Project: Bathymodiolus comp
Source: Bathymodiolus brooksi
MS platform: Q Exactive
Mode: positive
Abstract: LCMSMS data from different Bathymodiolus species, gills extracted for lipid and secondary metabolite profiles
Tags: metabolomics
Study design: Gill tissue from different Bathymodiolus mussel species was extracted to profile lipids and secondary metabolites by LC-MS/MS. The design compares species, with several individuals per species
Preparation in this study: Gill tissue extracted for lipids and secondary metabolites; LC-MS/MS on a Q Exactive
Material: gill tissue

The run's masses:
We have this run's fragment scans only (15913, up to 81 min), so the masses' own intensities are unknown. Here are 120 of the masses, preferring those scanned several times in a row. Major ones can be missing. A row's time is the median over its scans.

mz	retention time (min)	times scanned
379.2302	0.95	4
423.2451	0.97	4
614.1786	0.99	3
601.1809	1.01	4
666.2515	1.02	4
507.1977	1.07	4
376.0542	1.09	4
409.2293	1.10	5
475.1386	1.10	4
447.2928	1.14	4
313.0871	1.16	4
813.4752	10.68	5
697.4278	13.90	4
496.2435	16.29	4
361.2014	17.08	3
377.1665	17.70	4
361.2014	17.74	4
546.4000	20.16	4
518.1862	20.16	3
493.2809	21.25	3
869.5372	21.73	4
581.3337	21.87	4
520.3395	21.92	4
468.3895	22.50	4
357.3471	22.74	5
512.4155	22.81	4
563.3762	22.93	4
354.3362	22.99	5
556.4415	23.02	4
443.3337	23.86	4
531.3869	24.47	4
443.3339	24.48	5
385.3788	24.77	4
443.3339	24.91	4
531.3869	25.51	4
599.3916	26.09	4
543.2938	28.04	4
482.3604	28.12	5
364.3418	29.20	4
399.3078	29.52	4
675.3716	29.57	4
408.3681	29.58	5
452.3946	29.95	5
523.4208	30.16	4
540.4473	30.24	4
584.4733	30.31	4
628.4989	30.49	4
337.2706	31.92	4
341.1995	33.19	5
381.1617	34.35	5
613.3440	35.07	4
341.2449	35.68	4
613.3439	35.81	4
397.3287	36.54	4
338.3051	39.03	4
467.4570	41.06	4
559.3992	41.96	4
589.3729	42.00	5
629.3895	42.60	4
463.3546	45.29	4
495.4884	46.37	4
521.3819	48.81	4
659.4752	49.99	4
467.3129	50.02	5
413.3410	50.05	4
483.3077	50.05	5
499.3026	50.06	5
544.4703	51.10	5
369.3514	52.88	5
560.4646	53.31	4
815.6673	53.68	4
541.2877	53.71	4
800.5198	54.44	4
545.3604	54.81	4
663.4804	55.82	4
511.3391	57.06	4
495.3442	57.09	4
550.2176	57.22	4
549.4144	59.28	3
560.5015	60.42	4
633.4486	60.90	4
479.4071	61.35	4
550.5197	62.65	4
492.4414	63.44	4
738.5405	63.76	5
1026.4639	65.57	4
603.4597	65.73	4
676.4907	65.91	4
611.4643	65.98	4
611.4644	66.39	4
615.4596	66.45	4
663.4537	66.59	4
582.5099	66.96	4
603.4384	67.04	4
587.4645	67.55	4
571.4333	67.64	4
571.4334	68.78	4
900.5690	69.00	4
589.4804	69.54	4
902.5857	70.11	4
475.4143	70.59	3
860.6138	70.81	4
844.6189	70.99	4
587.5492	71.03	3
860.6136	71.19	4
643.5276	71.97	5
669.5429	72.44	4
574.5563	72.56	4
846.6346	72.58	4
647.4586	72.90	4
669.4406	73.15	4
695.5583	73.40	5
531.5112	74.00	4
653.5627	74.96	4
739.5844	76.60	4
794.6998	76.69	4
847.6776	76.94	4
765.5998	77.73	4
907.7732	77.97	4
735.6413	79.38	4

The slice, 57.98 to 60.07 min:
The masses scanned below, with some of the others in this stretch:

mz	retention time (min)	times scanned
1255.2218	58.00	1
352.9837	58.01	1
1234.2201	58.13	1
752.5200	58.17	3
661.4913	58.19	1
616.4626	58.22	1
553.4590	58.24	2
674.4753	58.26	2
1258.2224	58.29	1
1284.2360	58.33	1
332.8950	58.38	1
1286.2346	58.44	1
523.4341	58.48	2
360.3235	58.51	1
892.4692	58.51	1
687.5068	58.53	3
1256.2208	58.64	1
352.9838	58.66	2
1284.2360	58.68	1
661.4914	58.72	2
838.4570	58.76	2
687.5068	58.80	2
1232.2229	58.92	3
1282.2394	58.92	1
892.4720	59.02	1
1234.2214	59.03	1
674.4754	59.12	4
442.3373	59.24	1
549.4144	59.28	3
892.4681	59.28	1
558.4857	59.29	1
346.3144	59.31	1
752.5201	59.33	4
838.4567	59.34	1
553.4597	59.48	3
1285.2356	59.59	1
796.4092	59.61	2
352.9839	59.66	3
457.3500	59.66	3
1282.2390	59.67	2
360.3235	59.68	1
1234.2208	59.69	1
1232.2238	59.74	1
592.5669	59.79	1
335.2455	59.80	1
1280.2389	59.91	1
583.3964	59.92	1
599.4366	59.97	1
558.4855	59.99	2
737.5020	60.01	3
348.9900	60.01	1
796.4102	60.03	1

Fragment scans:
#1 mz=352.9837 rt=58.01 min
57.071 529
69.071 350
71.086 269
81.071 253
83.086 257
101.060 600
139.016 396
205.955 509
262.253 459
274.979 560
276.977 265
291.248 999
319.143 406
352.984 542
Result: Small ions: 101.060 C5H9O2+, 83.086 C6H11+, 81.071 C6H9+, 71.086 C5H11+, 69.071 C5H9+.

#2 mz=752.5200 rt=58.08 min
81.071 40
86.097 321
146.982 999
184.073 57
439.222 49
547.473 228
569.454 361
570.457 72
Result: Ion formula C40H76NNaO8P+; adduct and structure open. Class: Glycerophospholipids.
Fragment ions: 81.071: C6H9+; 86.097: C5H12N+; 146.982: C2H5NaO4P+; 439.222: C21H37NaO6P+

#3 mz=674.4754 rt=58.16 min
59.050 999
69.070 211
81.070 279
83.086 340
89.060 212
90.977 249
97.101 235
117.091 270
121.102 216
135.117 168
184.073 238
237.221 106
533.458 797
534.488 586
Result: Ion formula C36H69NO8P+; adduct and structure open. Class: Glycerophospholipids.
Fragment ions: 59.050: C3H7O+; 69.070: C5H9+; 81.070: C6H9+; 83.086: C6H11+; 97.101: C7H13+; 117.091: C6H13O2+; 121.102: C9H13+; 135.117: C10H15+; 184.073: C5H15NO4P+; 237.221: C16H29O+; 533.458: C34H61O4+

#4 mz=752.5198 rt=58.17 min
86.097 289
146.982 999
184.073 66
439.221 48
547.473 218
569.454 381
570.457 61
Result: Ion formula C40H76NNaO8P+; adduct and structure open. Class: Glycerophospholipids.
Fragment ions: 86.097: C5H12N+; 146.982: C2H5NaO4P+

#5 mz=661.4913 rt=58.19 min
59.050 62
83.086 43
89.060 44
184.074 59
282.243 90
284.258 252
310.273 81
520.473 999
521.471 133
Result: Ion formula probably C35H70N2O7P+.
Fragment ions: 59.050: C3H7O+; 83.086: C6H11+; 184.074: C5H15NO4P+; 282.243: C17H32NO2+; 284.258: C17H34NO2+; 520.473: C33H62NO3+; 521.471: C30H66O4P+

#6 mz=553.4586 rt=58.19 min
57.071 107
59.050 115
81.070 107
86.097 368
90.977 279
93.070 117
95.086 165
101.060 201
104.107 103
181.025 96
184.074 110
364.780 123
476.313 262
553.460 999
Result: Small ions: 104.107 C5H14NO+, 101.060 C5H9O2+, 95.086 C7H11+, 93.070 C7H9+, 86.097 C5H12N+, 81.070 C6H9+. Often a marker: 104.107 (choline); isomers are possible.

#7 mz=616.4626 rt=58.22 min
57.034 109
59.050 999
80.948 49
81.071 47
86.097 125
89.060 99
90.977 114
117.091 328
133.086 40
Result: [M+NH4]+ of C30H62O11: PPG (10), CC(O)COC(C)COC(C)COC(C)COC(C)COC(C)COC(C)COC(C)COC(C)COC(C)CO, or an isomer much like it. Class: Organooxygen compounds.
Fragment ions: 57.034: C3H5O+; 59.050: C3H7O+; 81.071: C6H9+; 89.060: C4H9O2+; 117.091: C6H13O2+; 133.086: C6H13O3+
Candidates for C30H62O11 [M+NH4]+, with the chance of each: PPG (10), CC(O)COC(C)COC(C)COC(C)COC(C)COC(C)COC(C)COC(C)COC(C)COC(C)CO 28%; other 72%

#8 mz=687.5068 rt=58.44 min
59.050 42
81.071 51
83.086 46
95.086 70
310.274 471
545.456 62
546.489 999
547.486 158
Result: Ion formula probably C37H72N2O7P+.
Fragment ions: 59.050: C3H7O+; 81.071: C6H9+; 83.086: C6H11+; 95.086: C7H11+; 546.489: C35H64NO3+

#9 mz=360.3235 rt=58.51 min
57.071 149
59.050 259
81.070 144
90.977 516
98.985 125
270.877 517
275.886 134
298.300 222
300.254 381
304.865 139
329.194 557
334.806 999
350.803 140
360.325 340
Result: Ion formula C22H43NNaO+; adduct and structure open. This ion alone may not settle the call.

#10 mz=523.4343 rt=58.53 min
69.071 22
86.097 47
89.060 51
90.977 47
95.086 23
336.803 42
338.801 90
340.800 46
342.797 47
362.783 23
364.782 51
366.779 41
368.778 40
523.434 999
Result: Small ions: 95.086 C7H11+, 89.060 C4H9O2+, 86.097 C5H12N+, 69.071 C5H9+. Often a marker: 89.060 (polyethylene glycol unit); isomers are possible.

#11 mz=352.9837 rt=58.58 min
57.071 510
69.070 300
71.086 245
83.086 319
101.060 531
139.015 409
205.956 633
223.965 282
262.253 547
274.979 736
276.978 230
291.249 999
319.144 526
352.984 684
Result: Small ions: 101.060 C5H9O2+, 71.086 C5H11+, 69.070 C5H9+.

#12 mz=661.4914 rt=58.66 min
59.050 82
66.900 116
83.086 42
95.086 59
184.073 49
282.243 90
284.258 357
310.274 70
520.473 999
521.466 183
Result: Likely formula C35H69N2O7P ([M+H]+, ion C35H70N2O7P+).
Fragment ions: 59.050: C3H7O+; 83.086: C6H11+; 95.086: C7H11+; 184.073: C5H15NO4P+; 282.243: C17H32NO2+; 520.473: C33H62NO3+

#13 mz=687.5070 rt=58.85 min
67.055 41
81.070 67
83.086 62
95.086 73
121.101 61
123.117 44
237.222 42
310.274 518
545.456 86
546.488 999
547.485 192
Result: Ion formula probably C37H72N2O7P+.
Fragment ions: 67.055: C5H7+; 81.070: C6H9+; 83.086: C6H11+; 95.086: C7H11+; 121.101: C9H13+; 123.117: C9H15+; 237.222: C16H29O+; 546.488: C35H64NO3+

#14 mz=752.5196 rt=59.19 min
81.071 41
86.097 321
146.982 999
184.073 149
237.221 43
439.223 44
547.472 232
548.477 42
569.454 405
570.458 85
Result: Ion formula C40H76NNaO8P+; adduct and structure open. Class: Glycerophospholipids.
Fragment ions: 81.071: C6H9+; 86.097: C5H12N+; 146.982: C2H5NaO4P+; 237.221: C16H29O+; 439.223: C21H37NaO6P+

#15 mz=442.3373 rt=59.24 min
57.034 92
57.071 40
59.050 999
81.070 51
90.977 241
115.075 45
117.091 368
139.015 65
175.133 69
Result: [M+NH4]+ of C21H44O8: PPG (7), CC(O)COC(C)COC(C)COC(C)COC(C)COC(C)COC(C)CO, or an isomer much like it. Class: Organooxygen compounds.
Fragment ions: 57.034: C3H5O+; 57.071: C4H9+; 59.050: C3H7O+; 81.070: C6H9+; 115.075: C6H11O2+; 117.091: C6H13O2+; 175.133: C9H19O3+
Candidates for C21H44O8 [M+NH4]+, with the chance of each: PPG (7), CC(O)COC(C)COC(C)COC(C)COC(C)COC(C)COC(C)CO 34%; CC(O)COCC(C)OCC(C)OCC(C)OCC(C)OCC(C)OCC(C)O 6%; other 60%

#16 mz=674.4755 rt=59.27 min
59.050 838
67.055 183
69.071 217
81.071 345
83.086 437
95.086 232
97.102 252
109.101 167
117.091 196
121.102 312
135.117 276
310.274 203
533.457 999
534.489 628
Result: [M+H]+ of PE 31:2, C36H68NO8P (rule-based lipid annotation).
Fragment ions: 59.050: C3H7O+; 67.055: C5H7+; 69.071: C5H9+; 81.071: C6H9+; 83.086: C6H11+; 95.086: C7H11+; 97.102: C7H13+; 109.101: C8H13+; 117.091: C6H13O2+; 121.102: C9H13+; 135.117: C10H15+; 310.274: C19H36NO2+; 533.457: C34H61O4+; 534.489: C34H64NO3+

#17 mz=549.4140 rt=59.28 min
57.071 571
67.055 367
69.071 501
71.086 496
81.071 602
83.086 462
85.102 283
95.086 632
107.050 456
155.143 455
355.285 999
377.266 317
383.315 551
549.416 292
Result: Small ions: 155.143 C10H19O+, 107.050 C7H7O+, 95.086 C7H11+, 85.102 C6H13+, 83.086 C6H11+, 81.071 C6H9+, 69.071 C5H9+.

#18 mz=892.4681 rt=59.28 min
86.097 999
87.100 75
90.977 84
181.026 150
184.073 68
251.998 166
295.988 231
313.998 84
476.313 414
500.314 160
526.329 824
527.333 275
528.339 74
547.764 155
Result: Small ions: 86.097 C5H12N+.

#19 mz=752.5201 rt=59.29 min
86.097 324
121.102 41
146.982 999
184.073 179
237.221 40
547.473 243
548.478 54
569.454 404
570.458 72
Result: Ion formula C40H76NNaO8P+; adduct and structure open. Class: Glycerophospholipids.
Fragment ions: 86.097: C5H12N+; 121.102: C9H13+; 146.982: C2H5NaO4P+; 237.221: C16H29O+; 569.454: C35H62NaO4+

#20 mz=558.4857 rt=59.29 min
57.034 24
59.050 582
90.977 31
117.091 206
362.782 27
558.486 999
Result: Likely the lipid Cer 34:2;O2 (C34H65NO3, [M+Na]+). This ion alone may not settle the call.
Fragment ions: 57.034: C3H5O+; 59.050: C3H7O+; 117.091: C6H13O2+; 558.486: C34H65NNaO3+ (precursor)

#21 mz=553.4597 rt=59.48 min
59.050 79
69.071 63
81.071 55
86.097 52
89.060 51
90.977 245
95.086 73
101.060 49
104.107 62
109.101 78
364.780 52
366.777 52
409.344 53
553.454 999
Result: Small ions: 109.101 C8H13+, 104.107 C5H14NO+, 101.060 C5H9O2+, 95.086 C7H11+, 89.060 C4H9O2+, 86.097 C5H12N+. Often a marker: 104.107 (choline), 89.060 (polyethylene glycol unit), 86.097 (leucine or isoleucine immonium); isomers are possible.

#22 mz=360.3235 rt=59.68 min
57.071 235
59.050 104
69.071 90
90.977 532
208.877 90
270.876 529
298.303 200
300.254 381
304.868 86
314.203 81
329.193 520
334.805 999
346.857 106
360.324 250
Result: Ion formula C22H43NNaO+; adduct and structure open. This ion alone may not settle the call.

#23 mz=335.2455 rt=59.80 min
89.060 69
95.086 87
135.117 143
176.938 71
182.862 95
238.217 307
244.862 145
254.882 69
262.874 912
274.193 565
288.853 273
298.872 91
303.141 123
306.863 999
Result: Small ions: 135.117 C10H15+, 95.086 C7H11+, 89.060 C4H9O2+.

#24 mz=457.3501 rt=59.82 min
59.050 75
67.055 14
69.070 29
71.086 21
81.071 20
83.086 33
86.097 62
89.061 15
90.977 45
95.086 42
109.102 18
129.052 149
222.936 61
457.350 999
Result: Small ions: 109.102 C8H13+, 95.086 C7H11+, 86.097 C5H12N+, 83.086 C6H11+, 81.071 C6H9+, 71.086 C5H11+, 69.070 C5H9+, 67.055 C5H7+. Often a marker: 86.097 (leucine or isoleucine immonium); isomers are possible.

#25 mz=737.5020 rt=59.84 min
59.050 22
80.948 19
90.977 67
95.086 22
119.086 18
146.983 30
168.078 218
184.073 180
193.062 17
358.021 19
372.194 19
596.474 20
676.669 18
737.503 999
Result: Small ions: 119.086 C9H11+, 95.086 C7H11+.

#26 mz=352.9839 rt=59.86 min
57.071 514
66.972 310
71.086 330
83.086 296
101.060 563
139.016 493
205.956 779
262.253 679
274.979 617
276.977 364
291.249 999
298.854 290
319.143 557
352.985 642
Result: Small ions: 101.060 C5H9O2+, 83.086 C6H11+, 71.086 C5H11+.

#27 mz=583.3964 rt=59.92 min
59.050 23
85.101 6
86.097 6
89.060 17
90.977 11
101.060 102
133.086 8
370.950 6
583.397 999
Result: Formula candidates: C31H55N2O8+, score 0.15; C34H56NaO6+, score 0.09. Small ions: 133.086 C6H13O3+, 101.060 C5H9O2+, 89.060 C4H9O2+, 86.097 C5H12N+, 85.101 C6H13+, 59.050 C3H7O+. Often a marker: 89.060 (polyethylene glycol unit); isomers are possible.

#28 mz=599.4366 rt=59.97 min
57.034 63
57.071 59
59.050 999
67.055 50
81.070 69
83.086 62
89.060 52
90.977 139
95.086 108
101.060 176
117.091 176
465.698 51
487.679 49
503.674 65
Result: Tentatively CC(O)COC(C)COC(C)COC(C)COC(C)COCC(C)OCC(C)OCC(C)OCC(C)OCC(C)O or a related isomer (C30H62O11, [M+H]+). Class: Organooxygen compounds.
Fragment ions: 57.034: C3H5O+; 57.071: C4H9+; 59.050: C3H7O+; 67.055: C5H7+; 81.070: C6H9+; 83.086: C6H11+; 89.060: C4H9O2+; 95.086: C7H11+; 101.060: C5H9O2+; 117.091: C6H13O2+

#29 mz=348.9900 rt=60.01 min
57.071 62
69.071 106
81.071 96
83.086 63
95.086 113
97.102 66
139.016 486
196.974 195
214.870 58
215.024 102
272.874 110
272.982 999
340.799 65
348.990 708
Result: [M+Na]+ of C9H18Cl3O4P; probably Tris(1-chloro-2-propyl)phosphate, CC(CCl)OP(=O)(OC(C)CCl)OC(C)CCl or a near isomer. Class: Organic phosphoric acids and derivatives.
Fragment ions: 57.071: C4H9+; 69.071: C5H9+; 81.071: C6H9+; 83.086: C6H11+; 95.086: C7H11+; 97.102: C7H13+; 272.982: C6H13Cl2NaO4P+ (loss of C3H5Cl); 348.990: C9H18Cl3NaO4P+ (precursor)
Candidates for C9H18Cl3O4P [M+Na]+, with the chance of each: Tris(1-chloro-2-propyl)phosphate, CC(CCl)OP(=O)(OC(C)CCl)OC(C)CCl 29%; Tris(3-chloropropyl) phosphate, O=P(OCCCCl)(OCCCCl)OCCCCl 5%; bis(1-chloropropan-2-yl) 2-chloropropyl phosphate, CC(Cl)COP(=O)(OC(C)CCl)OC(C)CCl 4%; Tris(2-chloropropyl) phosphate, CC(Cl)COP(=O)(OCC(C)Cl)OCC(C)Cl 3%; other 59%

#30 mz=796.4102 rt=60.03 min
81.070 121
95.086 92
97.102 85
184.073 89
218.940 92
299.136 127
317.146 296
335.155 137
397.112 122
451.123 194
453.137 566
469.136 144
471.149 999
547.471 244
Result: Small ions: 97.102 C7H13+, 95.086 C7H11+, 81.070 C6H9+.

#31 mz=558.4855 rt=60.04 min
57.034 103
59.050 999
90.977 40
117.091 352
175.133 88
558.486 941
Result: Likely the lipid Cer 34:2;O2 (C34H65NO3, [M+Na]+). This ion alone may not settle the call.
Fragment ions: 57.034: C3H5O+; 59.050: C3H7O+; 117.091: C6H13O2+; 175.133: C9H19O3+; 558.486: C34H65NNaO3+ (precursor)

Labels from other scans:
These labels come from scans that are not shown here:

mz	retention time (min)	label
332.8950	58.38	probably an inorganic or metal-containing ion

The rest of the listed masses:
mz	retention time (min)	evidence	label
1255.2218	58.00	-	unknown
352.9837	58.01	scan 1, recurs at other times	unknown (perhaps background, or a peak's tail)
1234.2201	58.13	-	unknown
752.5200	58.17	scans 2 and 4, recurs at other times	C40H76NNaO8P+ (perhaps background, or a peak's tail)
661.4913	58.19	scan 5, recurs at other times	tentatively C35H70N2O7P+ (perhaps background, or a peak's tail)
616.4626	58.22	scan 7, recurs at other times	PPG (10) or an isomer, C30H62O11 [M+NH4]+, usually a lab contaminant (perhaps background, or a peak's tail)
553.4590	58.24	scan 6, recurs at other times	unknown (perhaps background, or a peak's tail)
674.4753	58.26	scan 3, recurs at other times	C36H69NO8P+ (perhaps background, or a peak's tail)
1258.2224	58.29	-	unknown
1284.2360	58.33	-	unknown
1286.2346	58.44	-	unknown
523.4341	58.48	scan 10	unknown
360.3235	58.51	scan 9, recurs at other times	probably C22H43NNaO+ (perhaps background, or a peak's tail)
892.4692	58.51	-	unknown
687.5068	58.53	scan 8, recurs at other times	tentatively C37H72N2O7P+ (perhaps background, or a peak's tail)
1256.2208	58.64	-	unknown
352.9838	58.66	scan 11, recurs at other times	unknown (perhaps background, or a peak's tail)
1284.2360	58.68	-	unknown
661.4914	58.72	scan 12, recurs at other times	probably C35H69N2O7P [M+H]+ (perhaps background, or a peak's tail)
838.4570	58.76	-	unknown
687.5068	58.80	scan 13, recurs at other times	tentatively C37H72N2O7P+ (perhaps background, or a peak's tail)
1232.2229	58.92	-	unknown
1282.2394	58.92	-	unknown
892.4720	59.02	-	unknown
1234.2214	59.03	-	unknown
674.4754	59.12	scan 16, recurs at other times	PE 31:2, C36H68NO8P [M+H]+ (perhaps background, or a peak's tail)
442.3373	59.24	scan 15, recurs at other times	PPG (7) or an isomer, C21H44O8 [M+NH4]+, usually a lab contaminant (perhaps background, or a peak's tail)
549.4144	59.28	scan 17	unknown
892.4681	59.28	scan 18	unknown
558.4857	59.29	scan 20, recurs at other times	likely Cer 34:2;O2, C34H65NO3 [M+Na]+ (perhaps background, or a peak's tail)
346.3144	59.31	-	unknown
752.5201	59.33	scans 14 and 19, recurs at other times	C40H76NNaO8P+ (perhaps background, or a peak's tail)
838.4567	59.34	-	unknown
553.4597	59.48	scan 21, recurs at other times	unknown (perhaps background, or a peak's tail)
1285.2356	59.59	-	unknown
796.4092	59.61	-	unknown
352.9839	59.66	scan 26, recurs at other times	unknown (perhaps background, or a peak's tail)
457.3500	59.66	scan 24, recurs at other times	unknown (perhaps background, or a peak's tail)
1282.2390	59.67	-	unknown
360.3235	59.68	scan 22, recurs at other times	probably C22H43NNaO+ (perhaps background, or a peak's tail)
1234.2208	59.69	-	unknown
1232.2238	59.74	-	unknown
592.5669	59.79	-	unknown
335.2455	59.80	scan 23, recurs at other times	unknown (perhaps background, or a peak's tail)
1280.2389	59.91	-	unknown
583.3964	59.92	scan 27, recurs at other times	unknown (perhaps background, or a peak's tail)
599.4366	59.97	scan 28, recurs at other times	tentatively CC(O)COC(C)COC(C)COC(C)COC(C)COCC(C)OCC(C)OCC(C)OCC(C)OCC(C)O or an isomer, C30H62O11 [M+H]+, usually a lab contaminant (perhaps background, or a peak's tail)
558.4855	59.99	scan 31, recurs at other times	likely Cer 34:2;O2, C34H65NO3 [M+Na]+ (perhaps background, or a peak's tail)
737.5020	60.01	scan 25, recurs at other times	unknown (perhaps background, or a peak's tail)
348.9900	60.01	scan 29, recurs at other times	likely Tris(1-chloro-2-propyl)phosphate or an isomer, C9H18Cl3O4P [M+Na]+, usually a lab contaminant (perhaps background, or a peak's tail)
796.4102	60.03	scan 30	unknown